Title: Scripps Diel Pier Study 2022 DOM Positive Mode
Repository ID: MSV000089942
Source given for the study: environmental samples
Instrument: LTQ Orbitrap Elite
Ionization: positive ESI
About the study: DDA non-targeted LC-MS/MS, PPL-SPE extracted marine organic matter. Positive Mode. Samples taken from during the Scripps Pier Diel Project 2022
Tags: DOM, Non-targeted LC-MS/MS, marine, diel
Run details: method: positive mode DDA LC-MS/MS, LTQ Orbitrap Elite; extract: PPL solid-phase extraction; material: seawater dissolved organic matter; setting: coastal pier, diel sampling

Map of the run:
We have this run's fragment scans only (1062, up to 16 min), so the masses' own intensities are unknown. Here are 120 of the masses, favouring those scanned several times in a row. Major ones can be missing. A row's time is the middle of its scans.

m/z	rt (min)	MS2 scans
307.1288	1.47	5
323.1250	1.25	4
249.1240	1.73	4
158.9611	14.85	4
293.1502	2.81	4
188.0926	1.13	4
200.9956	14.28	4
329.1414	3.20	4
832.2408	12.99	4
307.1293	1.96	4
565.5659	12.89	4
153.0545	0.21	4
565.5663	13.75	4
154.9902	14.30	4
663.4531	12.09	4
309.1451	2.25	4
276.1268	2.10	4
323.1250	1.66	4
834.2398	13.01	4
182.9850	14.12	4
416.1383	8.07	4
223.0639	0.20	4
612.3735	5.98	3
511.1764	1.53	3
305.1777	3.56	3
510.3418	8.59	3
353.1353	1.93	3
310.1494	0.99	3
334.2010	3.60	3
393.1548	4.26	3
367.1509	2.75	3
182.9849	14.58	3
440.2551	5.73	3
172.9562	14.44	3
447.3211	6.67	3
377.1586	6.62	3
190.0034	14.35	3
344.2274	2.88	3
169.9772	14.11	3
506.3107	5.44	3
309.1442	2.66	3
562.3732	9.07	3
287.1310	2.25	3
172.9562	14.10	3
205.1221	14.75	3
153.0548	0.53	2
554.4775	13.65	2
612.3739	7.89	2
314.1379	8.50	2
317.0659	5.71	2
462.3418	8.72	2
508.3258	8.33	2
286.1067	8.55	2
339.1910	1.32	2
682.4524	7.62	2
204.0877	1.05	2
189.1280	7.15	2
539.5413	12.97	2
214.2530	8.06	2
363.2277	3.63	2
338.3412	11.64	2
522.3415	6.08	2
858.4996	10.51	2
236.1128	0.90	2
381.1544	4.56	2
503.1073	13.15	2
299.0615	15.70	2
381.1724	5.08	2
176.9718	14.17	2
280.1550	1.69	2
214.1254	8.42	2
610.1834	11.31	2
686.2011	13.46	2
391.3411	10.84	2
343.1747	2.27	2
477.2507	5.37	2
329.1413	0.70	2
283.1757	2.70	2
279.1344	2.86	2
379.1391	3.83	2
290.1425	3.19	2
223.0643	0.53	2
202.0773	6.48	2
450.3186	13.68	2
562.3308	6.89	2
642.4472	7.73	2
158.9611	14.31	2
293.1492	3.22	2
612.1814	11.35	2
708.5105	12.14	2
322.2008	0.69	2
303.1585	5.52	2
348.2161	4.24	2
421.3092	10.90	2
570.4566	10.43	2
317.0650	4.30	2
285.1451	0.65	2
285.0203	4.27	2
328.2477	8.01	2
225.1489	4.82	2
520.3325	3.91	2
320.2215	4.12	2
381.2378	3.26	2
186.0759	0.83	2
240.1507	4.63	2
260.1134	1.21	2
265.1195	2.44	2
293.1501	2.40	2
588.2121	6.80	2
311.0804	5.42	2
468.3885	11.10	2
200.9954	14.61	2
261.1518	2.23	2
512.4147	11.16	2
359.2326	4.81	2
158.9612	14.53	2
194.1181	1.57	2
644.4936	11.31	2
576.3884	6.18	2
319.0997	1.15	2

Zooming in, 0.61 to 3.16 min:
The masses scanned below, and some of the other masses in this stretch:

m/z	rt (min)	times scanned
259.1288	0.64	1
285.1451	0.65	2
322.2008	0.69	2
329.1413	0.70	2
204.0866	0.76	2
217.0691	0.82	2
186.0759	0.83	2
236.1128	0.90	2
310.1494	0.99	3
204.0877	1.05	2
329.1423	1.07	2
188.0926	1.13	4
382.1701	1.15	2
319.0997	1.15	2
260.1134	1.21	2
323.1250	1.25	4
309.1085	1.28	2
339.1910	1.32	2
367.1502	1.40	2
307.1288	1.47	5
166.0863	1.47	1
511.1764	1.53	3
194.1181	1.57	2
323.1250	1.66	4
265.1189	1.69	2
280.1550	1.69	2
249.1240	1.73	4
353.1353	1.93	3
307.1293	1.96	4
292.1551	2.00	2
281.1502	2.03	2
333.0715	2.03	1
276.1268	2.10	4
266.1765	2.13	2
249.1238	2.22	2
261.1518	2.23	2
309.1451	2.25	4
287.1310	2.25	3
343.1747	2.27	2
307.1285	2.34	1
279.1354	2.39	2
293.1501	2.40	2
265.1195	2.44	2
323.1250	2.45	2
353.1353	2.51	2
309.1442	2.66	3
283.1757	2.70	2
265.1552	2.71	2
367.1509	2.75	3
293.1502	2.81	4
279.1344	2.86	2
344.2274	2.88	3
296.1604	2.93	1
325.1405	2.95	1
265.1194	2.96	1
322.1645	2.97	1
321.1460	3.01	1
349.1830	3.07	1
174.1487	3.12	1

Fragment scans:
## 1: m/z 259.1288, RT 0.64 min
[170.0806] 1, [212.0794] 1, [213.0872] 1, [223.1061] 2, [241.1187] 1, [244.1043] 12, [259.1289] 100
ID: Ion C11H19N2O5+, likely [M+H]+ of C11H18N2O5; structure open. Class: Carboxylic acids and derivatives.
Assigned peaks: 170.0806: C8H12NO3+; 223.1061: C11H15N2O3+; 244.1043: C10H16N2O5+•; 259.1289: C11H19N2O5+ precursor
Possible structures for C11H18N2O5 [M+H]+ (probability): 0.39 aplysiapalythine C, CN=C1CC(O)(CO)CC(NCC(=O)O)=C1OC; 0.61 not listed

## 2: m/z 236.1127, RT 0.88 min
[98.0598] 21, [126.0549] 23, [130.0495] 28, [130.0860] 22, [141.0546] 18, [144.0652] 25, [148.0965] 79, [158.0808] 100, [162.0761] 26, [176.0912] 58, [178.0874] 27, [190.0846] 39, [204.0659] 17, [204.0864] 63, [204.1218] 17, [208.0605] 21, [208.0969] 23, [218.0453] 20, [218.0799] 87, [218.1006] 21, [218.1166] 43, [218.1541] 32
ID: The ion is C9H18NO6+. Another ion of the same compound would help confirm this.
Assigned peaks: 98.0598: C5H8NO+; 126.0549: C6H8NO2+; 130.0495: C5H8NO3+; 130.0860: C6H12NO2+; 141.0546: C7H9O3+; 144.0652: C6H10NO3+; 148.0965: C6H14NO3+; 158.0808: C7H12NO3+; 162.0761: C6H12NO4+; 176.0912: C7H14NO4+; 204.0864: C8H14NO5+; 218.1006: C9H16NO5+

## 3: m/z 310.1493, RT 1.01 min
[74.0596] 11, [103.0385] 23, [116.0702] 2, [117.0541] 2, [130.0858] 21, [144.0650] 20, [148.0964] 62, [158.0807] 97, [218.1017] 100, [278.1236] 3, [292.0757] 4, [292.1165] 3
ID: Ion C12H24NO8+, likely [M+H]+ of C12H23NO8; structure open.
Assigned peaks: 74.0596: C3H8NO+; 103.0385: C4H7O3+; 130.0858: C6H12NO2+; 144.0650: C6H10NO3+; 148.0964: C6H14NO3+; 158.0807: C7H12NO3+; 218.1017: C9H16NO5+
Possible structures for C12H23NO8 [M+H]+ (probability): 0.07 COC1OC(CC2(CO)NCC(O)C2O)C(O)C(O)C1O; 0.05 COC1OC(CN2CC(O)C(O)C2CO)C(O)C(O)C1O; 0.88 not listed

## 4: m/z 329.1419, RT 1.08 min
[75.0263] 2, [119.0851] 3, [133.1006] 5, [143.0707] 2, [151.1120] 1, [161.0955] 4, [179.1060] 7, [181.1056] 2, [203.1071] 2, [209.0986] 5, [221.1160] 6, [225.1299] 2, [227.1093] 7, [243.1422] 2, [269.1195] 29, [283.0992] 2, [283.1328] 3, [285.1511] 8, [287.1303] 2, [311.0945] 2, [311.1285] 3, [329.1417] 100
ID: Ranked ion formulas (unconfirmed): C16H25O5S+, score 0.70. Assuming C16H25O5S+: assigned ions: 287.1303 C14H23O4S+, 285.1511 C15H25O3S+, 283.0992 C14H19O4S+, 269.1195 C14H21O3S+, 227.1093 C12H19O2S+, 225.1299 C13H21OS+, 221.1160 C13H17O3+, 209.0986 C12H17OS+, 181.1056 C7H17O5+, 179.1060 C11H15O2+, 161.0955 C11H13O+, 151.1120 C10H15O+, 133.1006 C10H13+, 119.0851 C9H11+, 75.0263 C3H7S+. Precursor loses CO2 to 285.1511, C2H4O2 to 269.1195.

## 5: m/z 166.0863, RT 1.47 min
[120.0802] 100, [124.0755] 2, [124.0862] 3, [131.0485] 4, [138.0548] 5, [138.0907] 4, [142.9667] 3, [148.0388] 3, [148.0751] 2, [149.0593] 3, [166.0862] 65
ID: Level 2: Phenylalanine | C9H11NO2 | [M+H]+ | NC(Cc1ccccc1)C(=O)O. Compound class: Organic acids and derivatives / Carboxylic acids and derivatives.
Assigned peaks: 120.0802: C8H10N+; 131.0485: C9H7O+; 149.0593: C9H9O2+; 166.0862: C9H12NO2+ precursor

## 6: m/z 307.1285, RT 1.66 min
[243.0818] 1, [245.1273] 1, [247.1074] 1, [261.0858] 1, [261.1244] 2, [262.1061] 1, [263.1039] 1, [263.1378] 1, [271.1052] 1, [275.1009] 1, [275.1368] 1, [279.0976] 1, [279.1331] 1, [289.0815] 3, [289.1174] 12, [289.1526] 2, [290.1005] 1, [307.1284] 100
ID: The ion is C15H19N2O5+.
Assigned peaks: 245.1273: C14H17N2O2+; 247.1074: C13H15N2O3+; 261.0858: C13H13N2O4+; 262.1061: C14H16NO4+; 263.1378: C14H19N2O3+; 275.1009: C14H15N2O4+; 279.1331: C14H19N2O4+; 289.1174: C15H17N2O4+; 290.1005: C15H16NO5+; 307.1284: C15H19N2O5+ precursor

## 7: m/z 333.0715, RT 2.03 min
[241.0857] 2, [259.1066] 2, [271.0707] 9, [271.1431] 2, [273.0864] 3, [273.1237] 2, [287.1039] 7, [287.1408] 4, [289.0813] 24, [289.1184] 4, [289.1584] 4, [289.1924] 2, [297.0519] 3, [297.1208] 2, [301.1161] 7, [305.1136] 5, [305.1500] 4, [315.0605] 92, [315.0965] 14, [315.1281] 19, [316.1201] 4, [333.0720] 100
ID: Ranked ion formulas (unconfirmed): C15H13N2O7+, score 0.82. If right, neutral C15H12N2O7, [M+H]+. Assuming C15H13N2O7+: peaks explained: 315.0605 C15H11N2O6+, 289.0813 C14H13N2O5+, 271.0707 C14H11N2O4+. Precursor loses H2O to 315.0605, CO2 to 289.0813.

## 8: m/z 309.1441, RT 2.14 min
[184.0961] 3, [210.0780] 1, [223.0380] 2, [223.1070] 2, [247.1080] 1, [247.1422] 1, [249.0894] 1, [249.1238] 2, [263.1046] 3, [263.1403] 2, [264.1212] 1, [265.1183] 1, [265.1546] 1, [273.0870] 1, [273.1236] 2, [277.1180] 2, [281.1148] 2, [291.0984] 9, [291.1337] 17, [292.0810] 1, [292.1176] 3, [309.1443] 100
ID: The ion is C15H21N2O5+.
Assigned peaks: 184.0961: C9H14NO3+; 223.1070: C11H15N2O3+; 247.1422: C14H19N2O2+; 264.1212: C14H18NO4+; 277.1180: C14H17N2O4+; 291.1337: C15H19N2O4+; 292.1176: C15H18NO5+; 309.1443: C15H21N2O5+ precursor

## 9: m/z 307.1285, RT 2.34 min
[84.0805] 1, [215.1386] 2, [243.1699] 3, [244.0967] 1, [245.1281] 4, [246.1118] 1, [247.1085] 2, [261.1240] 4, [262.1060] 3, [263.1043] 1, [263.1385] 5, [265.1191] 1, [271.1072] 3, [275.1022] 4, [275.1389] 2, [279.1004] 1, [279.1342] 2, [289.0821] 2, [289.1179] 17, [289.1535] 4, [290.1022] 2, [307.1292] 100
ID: The ion is C15H19N2O5+.
Assigned peaks: 84.0805: C5H10N+; 244.0967: C14H14NO3+; 245.1281: C14H17N2O2+; 246.1118: C14H16NO3+; 262.1060: C14H16NO4+; 263.1385: C14H19N2O3+; 271.1072: C15H15N2O3+; 275.1022: C14H15N2O4+; 289.1179: C15H17N2O4+; 307.1292: C15H19N2O5+ precursor

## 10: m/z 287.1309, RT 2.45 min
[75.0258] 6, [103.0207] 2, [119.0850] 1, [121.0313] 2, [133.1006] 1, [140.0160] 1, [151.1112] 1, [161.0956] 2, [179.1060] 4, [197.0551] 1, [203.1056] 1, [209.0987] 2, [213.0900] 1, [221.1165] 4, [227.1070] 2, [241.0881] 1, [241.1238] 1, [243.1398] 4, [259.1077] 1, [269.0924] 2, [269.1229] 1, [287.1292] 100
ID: The ion is best explained as C14H23O4S+.
Assigned peaks: 75.0258: C3H7S+; 103.0207: C4H7OS+; 119.0850: C9H11+; 121.0313: C4H9O2S+; 133.1006: C10H13+; 151.1112: C10H15O+; 161.0956: C11H13O+; 179.1060: C11H15O2+; 203.1056: C13H15O2+; 209.0987: C12H17OS+; 221.1165: C13H17O3+; 241.0881: C12H17O3S+; 241.1238: C13H21O2S+; 243.1398: C13H23O2S+; 287.1292: C14H23O4S+ precursor

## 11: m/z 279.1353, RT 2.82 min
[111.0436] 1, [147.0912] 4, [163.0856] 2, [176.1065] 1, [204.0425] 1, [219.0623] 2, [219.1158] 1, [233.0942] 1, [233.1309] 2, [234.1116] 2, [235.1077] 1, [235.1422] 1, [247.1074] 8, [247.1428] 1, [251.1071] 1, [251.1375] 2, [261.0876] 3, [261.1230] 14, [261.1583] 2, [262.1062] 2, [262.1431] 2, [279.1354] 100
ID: Ranked ion formulas (unconfirmed): C12H24O5P+, score 0.59. If right, neutral C12H23O5P, [M+H]+. Assuming C12H24O5P+: fragments: 261.1230 C12H22O4P+, 247.1074 C11H20O4P+, 235.1077 C10H20O4P+, 111.0436 C6H7O2+. Precursor loses H2O to 261.1230, CH4O to 247.1074.

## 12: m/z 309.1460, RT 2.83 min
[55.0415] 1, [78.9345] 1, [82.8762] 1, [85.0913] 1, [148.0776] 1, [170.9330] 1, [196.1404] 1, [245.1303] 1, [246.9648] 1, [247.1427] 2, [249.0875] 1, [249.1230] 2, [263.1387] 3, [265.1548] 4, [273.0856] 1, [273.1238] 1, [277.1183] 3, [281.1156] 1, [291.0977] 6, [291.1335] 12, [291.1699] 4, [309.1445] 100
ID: Precursor loses H2O to 291.1335, CH4O to 277.1183, CO2 to 265.1548, CH2O2 to 263.1387.

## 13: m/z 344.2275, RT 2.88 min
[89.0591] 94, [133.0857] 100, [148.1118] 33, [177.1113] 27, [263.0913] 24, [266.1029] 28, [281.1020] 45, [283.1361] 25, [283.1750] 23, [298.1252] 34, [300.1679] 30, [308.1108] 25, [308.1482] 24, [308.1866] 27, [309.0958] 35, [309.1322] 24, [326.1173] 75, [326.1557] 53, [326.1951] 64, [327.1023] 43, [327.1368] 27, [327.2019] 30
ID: Ion formula probably C14H34NO8+.

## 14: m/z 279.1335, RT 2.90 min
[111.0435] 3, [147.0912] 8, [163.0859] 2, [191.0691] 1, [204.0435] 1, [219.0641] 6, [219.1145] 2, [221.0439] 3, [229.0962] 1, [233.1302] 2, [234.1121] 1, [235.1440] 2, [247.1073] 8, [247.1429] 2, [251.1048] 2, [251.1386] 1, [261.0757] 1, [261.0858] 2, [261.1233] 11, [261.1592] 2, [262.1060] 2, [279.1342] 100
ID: Ion C14H19N2O4+, likely [M+H]+ of C14H18N2O4; structure open.
Assigned peaks: 111.0435: C6H7O2+; 147.0912: C9H11N2+; 163.0859: C9H11N2O+; 191.0691: C11H11O3+; 219.0641: C12H11O4+; 229.0962: C13H13N2O2+; 234.1121: C13H16NO3+; 235.1440: C13H19N2O2+; 247.1073: C13H15N2O3+; 251.1386: C13H19N2O3+; 262.1060: C14H16NO4+; 279.1342: C14H19N2O4+ precursor
Possible structures for C14H18N2O4 [M+H]+ (probability): 0.26 alpha-ribazole, Cc1cc2ncn(C3OC(CO)C(O)C3O)c2cc1C; 0.74 not listed

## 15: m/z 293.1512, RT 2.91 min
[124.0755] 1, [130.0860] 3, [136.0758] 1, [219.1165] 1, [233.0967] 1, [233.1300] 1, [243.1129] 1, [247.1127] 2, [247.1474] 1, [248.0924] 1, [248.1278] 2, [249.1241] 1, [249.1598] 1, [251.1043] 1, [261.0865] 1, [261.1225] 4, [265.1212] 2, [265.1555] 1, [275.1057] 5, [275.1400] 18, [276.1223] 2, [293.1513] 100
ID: Precursor loses H2O to 275.1400. Low-mass fragments fit 130.0860 C6H12NO2+.

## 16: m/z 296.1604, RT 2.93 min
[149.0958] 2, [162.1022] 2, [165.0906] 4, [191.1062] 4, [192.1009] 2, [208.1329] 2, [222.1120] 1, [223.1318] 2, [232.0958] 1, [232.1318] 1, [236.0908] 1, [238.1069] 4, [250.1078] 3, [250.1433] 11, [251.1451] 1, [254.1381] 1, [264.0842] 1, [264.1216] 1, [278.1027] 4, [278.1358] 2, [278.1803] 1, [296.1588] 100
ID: Elutes with scan 14, and together they fit one molecule, C14H18N2O4, as [M+H]+ there and [M+NH4]+ here. That would make the ion C14H22N3O4+.
Assigned peaks: 149.0958: C10H13O+; 162.1022: C9H12N3+; 165.0906: C10H13O2+; 191.1062: C12H15O2+; 192.1009: C11H14NO2+; 208.1329: C12H18NO2+; 222.1120: C12H16NO3+; 223.1318: C13H19O3+; 232.0958: C13H14NO3+; 236.0908: C12H14NO4+; 238.1069: C12H16NO4+; 254.1381: C13H20NO4+; 296.1588: C14H22N3O4+ precursor

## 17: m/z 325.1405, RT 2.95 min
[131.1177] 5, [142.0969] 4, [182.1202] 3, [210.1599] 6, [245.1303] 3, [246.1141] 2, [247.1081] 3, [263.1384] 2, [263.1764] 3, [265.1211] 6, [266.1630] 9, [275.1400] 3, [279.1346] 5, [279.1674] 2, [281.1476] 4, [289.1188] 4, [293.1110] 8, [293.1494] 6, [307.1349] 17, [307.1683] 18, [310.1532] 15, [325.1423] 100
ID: Precursor loses 2 H2O to 289.1188, CH2O2 to 279.1346. Low-mass fragments fit 142.0969 C6H12N3O+, 131.1177 C6H15N2O+.

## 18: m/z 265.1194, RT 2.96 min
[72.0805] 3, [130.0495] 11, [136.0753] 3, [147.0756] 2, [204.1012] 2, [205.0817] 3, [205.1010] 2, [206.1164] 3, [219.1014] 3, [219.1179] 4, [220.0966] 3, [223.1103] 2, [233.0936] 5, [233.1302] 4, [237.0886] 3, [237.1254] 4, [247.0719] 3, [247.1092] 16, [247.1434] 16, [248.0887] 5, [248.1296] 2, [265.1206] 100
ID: Precursor loses H2O to 247.1092, CH4O to 233.0936, CH3NO to 220.0966. Low-mass fragments fit 147.0756 C5H11N2O3+, 136.0753 C8H10NO+, 130.0495 C5H8NO3+, 72.0805 C4H10N+.

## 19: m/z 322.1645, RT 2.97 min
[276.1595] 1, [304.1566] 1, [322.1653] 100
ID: The ion is C17H24NO5+. A better scan would help confirm this.

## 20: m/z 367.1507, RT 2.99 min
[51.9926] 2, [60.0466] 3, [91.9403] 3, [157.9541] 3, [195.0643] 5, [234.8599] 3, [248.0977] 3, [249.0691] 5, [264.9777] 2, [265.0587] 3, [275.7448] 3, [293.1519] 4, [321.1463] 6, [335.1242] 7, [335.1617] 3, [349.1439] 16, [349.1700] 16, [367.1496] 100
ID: Ion formula probably C20H24NaO5+.

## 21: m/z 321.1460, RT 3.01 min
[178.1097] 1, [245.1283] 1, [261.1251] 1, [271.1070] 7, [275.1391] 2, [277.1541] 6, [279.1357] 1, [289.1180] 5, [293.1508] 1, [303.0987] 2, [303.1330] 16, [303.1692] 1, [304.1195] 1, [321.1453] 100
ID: Ion formula probably C19H22NaO3+. May be an in-source fragment.

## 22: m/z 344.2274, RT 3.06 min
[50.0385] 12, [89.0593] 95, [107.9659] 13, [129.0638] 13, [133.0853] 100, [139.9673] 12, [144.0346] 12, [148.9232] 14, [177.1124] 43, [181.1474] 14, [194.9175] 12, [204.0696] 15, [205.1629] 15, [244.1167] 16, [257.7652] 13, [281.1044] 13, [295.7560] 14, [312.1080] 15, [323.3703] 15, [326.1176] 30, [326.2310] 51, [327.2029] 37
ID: [M+NH4]+ of C14H30O8: heptaethylene glycol, OCCOCCOCCOCCOCCOCCOCCO.

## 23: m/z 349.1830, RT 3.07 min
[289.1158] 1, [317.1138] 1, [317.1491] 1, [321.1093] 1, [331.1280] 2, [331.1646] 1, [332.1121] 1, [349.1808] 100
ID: The ion is C14H30NaO8+. Another ion of the same compound would help confirm this.

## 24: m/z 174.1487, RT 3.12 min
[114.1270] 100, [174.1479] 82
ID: Ion C9H20NO2+, likely [M+H]+ of C9H19NO2; structure open. Class: Carboxylic acids and derivatives.
Assigned peaks: 114.1270: C7H16N+; 174.1479: C9H20NO2+ precursor
Possible structures for C9H19NO2 [M+H]+ (probability): 0.09 3-(hexylamino)propanoic acid, CCCCCCNCCC(=O)O; 0.07 Imagabalin, CCCC(C)CC(N)CC(=O)O; 0.84 not listed

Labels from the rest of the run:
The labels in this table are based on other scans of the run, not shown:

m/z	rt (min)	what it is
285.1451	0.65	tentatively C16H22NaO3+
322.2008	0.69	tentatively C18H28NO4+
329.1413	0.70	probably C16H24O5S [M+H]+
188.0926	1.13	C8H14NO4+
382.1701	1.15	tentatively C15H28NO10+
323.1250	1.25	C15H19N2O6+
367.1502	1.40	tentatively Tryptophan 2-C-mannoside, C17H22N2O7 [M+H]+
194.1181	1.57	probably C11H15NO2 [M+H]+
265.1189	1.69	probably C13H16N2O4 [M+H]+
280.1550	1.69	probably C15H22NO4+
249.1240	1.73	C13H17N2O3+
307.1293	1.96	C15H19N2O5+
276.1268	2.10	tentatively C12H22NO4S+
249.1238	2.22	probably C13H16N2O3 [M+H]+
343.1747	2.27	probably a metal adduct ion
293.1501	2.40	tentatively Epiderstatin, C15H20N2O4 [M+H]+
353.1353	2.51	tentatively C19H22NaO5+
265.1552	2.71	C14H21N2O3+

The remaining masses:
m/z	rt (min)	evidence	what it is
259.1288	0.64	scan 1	probably C11H18N2O5 [M+H]+
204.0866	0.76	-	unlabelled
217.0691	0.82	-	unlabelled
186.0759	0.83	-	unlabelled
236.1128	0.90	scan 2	probably C9H18NO6+
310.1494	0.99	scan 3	probably C12H23NO8 [M+H]+
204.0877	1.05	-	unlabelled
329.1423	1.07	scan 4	unlabelled
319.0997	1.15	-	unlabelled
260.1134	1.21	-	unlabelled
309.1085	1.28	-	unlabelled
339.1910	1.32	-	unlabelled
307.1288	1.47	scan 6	C15H19N2O5+
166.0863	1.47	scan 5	putatively Phenylalanine, C9H11NO2 [M+H]+
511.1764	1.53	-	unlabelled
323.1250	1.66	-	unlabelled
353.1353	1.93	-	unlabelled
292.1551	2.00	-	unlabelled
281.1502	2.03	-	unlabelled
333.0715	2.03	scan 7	unlabelled
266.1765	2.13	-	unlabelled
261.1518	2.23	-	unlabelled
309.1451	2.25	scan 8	C15H21N2O5+
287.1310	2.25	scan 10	C14H23O4S+
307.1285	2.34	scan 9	C15H19N2O5+
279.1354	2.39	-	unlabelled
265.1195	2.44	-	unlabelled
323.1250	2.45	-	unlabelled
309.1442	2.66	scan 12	unlabelled
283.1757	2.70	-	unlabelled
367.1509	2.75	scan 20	tentatively C20H24NaO5+
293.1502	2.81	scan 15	unlabelled
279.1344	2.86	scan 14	probably C14H18N2O4 [M+H]+
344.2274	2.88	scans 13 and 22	likely heptaethylene glycol, C14H30O8 [M+NH4]+, usually a lab contaminant
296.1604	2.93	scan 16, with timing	probably [M+NH4]+ of the molecule that gives 279.1344 (C14H18N2O4)
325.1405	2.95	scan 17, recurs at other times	unlabelled (perhaps background, or a peak's tail)
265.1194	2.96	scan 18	unlabelled
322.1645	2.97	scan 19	probably C17H24NO5+
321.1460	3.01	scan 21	tentatively C19H22NaO3+
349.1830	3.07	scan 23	probably C14H30NaO8+
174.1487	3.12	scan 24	probably C9H19NO2 [M+H]+

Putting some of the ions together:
- At 2.86 min, 2 masses probably come from one molecule, C14H18N2O4: 279.1344 [M+H]+ and 296.1604 [M+NH4]+.